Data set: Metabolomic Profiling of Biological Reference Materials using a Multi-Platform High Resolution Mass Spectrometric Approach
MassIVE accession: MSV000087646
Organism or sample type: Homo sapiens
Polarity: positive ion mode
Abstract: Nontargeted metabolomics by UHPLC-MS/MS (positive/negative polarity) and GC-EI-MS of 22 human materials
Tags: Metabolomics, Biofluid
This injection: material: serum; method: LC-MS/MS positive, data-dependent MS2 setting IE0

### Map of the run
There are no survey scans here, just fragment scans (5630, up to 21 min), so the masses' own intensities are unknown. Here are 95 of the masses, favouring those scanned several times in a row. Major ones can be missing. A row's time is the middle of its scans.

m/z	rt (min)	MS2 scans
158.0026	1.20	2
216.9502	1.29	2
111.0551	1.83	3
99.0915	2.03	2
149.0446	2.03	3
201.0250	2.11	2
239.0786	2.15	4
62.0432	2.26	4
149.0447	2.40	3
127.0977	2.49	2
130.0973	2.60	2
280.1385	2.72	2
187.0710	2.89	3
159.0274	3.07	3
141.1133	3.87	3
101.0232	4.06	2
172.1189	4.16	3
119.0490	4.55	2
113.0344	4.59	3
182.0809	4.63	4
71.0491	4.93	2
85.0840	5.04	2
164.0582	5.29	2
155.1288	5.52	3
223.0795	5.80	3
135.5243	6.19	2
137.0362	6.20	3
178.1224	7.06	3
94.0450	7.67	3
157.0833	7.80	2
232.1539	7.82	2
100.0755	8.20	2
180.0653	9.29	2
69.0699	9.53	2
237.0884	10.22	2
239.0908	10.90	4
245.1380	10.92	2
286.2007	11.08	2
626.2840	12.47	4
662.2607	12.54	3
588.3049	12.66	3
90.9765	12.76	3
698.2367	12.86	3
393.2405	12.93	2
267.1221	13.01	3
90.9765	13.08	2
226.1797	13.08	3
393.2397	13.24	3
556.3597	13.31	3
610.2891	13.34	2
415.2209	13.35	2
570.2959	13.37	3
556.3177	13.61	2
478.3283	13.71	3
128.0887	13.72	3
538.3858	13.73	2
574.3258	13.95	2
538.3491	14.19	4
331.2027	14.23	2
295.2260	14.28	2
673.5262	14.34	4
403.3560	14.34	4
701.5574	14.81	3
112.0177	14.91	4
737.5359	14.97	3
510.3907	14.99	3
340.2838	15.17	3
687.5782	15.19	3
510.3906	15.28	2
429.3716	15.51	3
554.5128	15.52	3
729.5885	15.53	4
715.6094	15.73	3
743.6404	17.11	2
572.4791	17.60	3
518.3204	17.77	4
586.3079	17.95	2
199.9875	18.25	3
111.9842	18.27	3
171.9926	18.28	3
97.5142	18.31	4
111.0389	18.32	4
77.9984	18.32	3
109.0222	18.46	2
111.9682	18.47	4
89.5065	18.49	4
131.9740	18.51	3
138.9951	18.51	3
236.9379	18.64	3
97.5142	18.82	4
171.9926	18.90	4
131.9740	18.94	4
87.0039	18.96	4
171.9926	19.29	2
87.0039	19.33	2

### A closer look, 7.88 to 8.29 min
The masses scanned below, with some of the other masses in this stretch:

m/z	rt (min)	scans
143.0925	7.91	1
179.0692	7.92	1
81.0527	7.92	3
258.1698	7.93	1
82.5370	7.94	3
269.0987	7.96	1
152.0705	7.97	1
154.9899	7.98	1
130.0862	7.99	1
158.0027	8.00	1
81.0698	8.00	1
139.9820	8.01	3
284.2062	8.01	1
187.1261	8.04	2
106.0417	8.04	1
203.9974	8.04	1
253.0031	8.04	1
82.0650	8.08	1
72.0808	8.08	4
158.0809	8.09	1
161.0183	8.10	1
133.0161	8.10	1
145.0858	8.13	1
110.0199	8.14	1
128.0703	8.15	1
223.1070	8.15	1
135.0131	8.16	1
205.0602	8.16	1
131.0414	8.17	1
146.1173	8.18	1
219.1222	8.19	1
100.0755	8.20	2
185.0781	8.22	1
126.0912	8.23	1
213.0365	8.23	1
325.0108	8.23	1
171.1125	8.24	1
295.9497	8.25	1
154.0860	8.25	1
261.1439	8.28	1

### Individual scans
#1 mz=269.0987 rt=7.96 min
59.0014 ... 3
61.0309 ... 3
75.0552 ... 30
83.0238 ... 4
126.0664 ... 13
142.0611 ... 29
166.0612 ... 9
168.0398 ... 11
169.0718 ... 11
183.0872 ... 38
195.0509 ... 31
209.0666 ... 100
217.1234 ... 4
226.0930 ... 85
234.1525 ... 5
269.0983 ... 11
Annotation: C9H13N6O4+; most likely C9H12N6O4 as [M+H]+. No structure assigned.
Peaks: 269.0983: precursor; 226.0930: C8H12N5O3+ (loss of HNCO); 209.0666: C8H9N4O3+ (loss of CH4N2O); 195.0509: C7H7N4O3+ (loss of C2H6N2O); 183.0872: C7H11N4O2+ (loss of C2H2N2O2); 169.0718: C6H9N4O2+; 168.0398: C6H6N3O3+; 166.0612: C7H8N3O2+; 142.0611: C5H8N3O2+; 126.0664: C5H8N3O+; 83.0238: C3H3N2O+; 75.0552: C2H7N2O+

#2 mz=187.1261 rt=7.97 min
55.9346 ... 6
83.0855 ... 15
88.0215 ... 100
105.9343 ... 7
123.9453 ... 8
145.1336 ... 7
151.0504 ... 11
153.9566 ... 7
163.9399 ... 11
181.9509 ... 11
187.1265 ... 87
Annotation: [M+H]+ of C9H18N2S; best candidate, uncertain: 3-cyclohexyl-1,1-dimethylthiourea, CN(C)C(=S)NC1CCCCC1.
Peaks: 187.1265: precursor; 88.0215: C3H6NS+ (loss of C6H13N); 83.0855: C6H11+
Candidates for C9H18N2S [M+H]+, with the chance of each: 3-cyclohexyl-1,1-dimethylthiourea, CN(C)C(=S)NC1CCCCC1: 0.57; none of these: 0.43

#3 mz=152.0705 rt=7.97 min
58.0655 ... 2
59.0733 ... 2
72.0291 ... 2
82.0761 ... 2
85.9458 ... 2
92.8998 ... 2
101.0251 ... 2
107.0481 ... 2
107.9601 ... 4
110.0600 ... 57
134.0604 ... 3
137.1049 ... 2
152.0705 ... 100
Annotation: Likely Acetaminophen, CC(=O)Nc1ccc(O)cc1 (C8H9NO2, [M+H]+).
Peaks: 152.0705: precursor; 134.0604: C8H8NO+ (loss of H2O); 110.0600: C6H8NO+ (loss of C2H2O)
Candidates for C8H9NO2 [M+H]+, with the chance of each: Acetaminophen, CC(=O)Nc1ccc(O)cc1: 0.72; none of these: 0.28

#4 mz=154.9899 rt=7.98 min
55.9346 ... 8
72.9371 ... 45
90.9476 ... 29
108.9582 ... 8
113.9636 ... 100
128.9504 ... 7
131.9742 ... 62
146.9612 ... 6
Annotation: Likely inorganic or metal-containing ion.

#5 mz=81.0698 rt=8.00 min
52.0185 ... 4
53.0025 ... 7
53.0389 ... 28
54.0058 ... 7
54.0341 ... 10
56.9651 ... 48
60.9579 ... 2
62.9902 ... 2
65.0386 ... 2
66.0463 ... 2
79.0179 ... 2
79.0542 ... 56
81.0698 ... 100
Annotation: Best ion formula, uncertain: C6H9+. This spectrum alone may not be enough to confirm it.

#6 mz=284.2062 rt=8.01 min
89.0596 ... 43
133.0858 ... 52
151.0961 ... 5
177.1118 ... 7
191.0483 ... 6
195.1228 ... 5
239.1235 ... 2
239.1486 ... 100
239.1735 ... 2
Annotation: [M+NH4]+ of C12H26O6; best candidate, uncertain: 3,6,9,12,15-Pentaoxaheptadecan-1-ol, CCOCCOCCOCCOCCOCCO. Likely class: Organooxygen compounds.
Peaks: 239.1486: C10H23O6+ (loss of C2H7N); 195.1228: C8H19O5+ (loss of C4H11NO); 151.0961: C6H15O4+; 133.0858: C6H13O3+; 89.0596: C4H9O2+
Candidates for C12H26O6 [M+NH4]+, with the chance of each: 3,6,9,12,15-Pentaoxaheptadecan-1-ol, CCOCCOCCOCCOCCOCCO: 0.54; none of these: 0.46

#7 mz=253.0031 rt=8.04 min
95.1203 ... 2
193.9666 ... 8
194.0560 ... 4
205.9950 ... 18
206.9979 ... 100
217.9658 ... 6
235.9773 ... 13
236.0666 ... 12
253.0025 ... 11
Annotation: Precursor loses NH3 to 235.9773, CH2O2 to 206.9979. No confident formula. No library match.

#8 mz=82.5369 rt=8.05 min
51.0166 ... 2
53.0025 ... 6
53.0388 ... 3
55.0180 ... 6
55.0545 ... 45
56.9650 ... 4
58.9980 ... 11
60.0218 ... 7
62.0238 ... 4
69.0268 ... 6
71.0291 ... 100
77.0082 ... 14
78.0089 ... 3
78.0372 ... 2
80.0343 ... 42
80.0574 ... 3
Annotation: No confident formula. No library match.

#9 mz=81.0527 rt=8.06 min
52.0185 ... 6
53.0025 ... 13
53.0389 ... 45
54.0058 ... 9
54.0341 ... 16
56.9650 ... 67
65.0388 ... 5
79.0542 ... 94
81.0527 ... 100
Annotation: No confident formula. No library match.

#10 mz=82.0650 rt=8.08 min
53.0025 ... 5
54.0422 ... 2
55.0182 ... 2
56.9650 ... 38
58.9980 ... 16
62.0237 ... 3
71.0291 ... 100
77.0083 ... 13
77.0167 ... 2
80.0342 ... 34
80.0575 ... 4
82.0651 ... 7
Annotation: Composition C5H8N+; not identified further. Another ion of the same compound would help confirm this. Some main peaks are unassigned, so the spectrum may be mixed.

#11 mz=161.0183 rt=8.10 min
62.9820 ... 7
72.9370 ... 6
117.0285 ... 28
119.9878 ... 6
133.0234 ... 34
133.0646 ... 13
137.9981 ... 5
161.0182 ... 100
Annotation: Precursor loses CO to 133.0234, CO2 to 117.0285. No confident formula. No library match.

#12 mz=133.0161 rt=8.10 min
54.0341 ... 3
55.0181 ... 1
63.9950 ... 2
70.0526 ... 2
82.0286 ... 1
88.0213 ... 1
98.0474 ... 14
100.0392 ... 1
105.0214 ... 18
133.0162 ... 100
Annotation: Best ion formula, uncertain: C4H6ClN2O+.
Peaks: 133.0162: precursor; 105.0214: C3H6ClN2+ (loss of CO); 82.0286: C4H4NO+ (loss of H2ClN); 63.9950: CH3ClN+ (loss of C3H3NO); 55.0181: C3H3O+ (loss of CH3ClN2); 54.0341: C3H4N+ (loss of CH2ClNO)
Candidates for C4H5ClN2O [M+H]+, with the chance of each: 2-chloro-5-methyl-4H-pyrazol-3-one, CC1=NN(Cl)C(=O)C1: 0.18; 1-chloro-5-iminopyrrolidin-2-one, N=C1CCC(=O)N1Cl: 0.15; none of these: 0.67

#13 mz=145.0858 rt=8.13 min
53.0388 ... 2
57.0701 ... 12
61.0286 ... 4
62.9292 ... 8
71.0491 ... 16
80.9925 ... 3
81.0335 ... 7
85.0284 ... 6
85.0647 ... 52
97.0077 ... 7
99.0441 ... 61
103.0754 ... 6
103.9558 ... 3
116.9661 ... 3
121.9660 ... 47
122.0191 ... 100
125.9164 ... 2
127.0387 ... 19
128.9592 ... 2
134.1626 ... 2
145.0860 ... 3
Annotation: C7H13O3+; most likely C7H12O3 as [M+H]+. No structure assigned. Some main peaks are unassigned, so the spectrum may be mixed.

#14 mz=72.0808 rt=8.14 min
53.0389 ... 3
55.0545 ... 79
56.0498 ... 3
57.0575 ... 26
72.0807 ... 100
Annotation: Composition C4H10N+; not identified further.
Peaks: 72.0807: precursor; 55.0545: C4H7+ (loss of NH3)

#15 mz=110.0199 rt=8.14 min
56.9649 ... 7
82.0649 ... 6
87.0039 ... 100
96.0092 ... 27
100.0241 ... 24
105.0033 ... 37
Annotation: Likely inorganic or metal-containing ion.

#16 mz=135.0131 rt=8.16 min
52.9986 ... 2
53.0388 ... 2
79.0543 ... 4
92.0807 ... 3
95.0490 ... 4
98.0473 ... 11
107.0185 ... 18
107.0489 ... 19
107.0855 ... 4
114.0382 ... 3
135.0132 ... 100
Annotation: Precursor loses CO to 107.0185. Small ions: 53.0388 C4H5+. No confident formula. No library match.

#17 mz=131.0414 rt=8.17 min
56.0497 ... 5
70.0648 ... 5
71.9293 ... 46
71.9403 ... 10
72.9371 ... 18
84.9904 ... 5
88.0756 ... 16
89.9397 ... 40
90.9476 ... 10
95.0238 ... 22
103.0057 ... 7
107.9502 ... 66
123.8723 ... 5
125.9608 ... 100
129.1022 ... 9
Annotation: Likely inorganic or metal-containing ion.

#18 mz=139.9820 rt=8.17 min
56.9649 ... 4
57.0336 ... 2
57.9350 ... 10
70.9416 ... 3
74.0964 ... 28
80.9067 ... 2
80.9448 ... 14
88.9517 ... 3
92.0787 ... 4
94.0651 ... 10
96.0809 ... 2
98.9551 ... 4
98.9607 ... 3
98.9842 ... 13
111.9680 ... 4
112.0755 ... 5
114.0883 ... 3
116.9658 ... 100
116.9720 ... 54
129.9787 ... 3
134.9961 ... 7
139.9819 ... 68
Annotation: Likely inorganic or metal-containing ion.

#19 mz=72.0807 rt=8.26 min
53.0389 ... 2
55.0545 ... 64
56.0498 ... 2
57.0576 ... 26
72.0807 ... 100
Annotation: C4H10N+; most likely C4H9N as [M+H]+. No structure assigned.
Peaks: 72.0807: precursor; 55.0545: C4H7+ (loss of NH3)
Candidates, with the chance of each: Pyrrolidine, C1CCNC1 as [M+H]+: 0.19; 1-amino-2-methylpropan-2-ol, CC(C)(O)CN as [M+H-H2O]+: 0.05; none of these: 0.76

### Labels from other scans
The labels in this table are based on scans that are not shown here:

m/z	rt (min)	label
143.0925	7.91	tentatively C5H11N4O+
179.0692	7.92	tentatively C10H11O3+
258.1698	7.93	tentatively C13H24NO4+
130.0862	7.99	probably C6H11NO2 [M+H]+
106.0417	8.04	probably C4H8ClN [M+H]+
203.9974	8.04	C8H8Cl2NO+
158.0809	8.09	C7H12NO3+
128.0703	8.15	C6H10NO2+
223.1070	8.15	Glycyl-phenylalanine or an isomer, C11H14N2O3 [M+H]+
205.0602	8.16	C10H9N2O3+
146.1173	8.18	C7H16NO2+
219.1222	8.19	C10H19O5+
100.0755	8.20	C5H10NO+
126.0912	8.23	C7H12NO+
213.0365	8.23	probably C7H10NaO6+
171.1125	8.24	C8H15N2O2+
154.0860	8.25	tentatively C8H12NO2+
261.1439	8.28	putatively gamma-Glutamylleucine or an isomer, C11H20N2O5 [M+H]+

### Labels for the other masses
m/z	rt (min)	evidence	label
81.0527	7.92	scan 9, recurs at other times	not assigned (perhaps background, or a peak's tail)
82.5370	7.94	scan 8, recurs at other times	not assigned (perhaps background, or a peak's tail)
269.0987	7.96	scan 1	probably C9H12N6O4 [M+H]+
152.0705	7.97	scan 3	likely Acetaminophen, C8H9NO2 [M+H]+
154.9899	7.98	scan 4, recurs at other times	probably an inorganic or metal-containing ion (perhaps background, or a peak's tail)
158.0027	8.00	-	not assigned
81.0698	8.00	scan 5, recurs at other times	tentatively C6H9+ (perhaps background, or a peak's tail)
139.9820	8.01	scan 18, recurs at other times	probably an inorganic or metal-containing ion (perhaps background, or a peak's tail)
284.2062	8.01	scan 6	tentatively 3,6,9,12,15-Pentaoxaheptadecan-1-ol, C12H26O6 [M+NH4]+, usually a lab contaminant
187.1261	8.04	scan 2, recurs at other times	tentatively 3-cyclohexyl-1,1-dimethylthiourea, C9H18N2S [M+H]+ (perhaps background, or a peak's tail)
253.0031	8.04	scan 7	not assigned
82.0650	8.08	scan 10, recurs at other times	probably C5H8N+ (the spectrum may be mixed) (perhaps background, or a peak's tail)
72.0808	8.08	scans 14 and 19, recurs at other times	probably C4H9N [M+H]+ (perhaps background, or a peak's tail)
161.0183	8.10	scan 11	not assigned
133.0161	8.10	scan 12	tentatively C4H6ClN2O+
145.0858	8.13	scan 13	probably C7H12O3 [M+H]+ (the spectrum may be mixed)
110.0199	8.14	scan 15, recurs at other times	probably an inorganic or metal-containing ion (perhaps background, or a peak's tail)
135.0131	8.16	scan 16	not assigned
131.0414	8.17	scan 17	probably an inorganic or metal-containing ion
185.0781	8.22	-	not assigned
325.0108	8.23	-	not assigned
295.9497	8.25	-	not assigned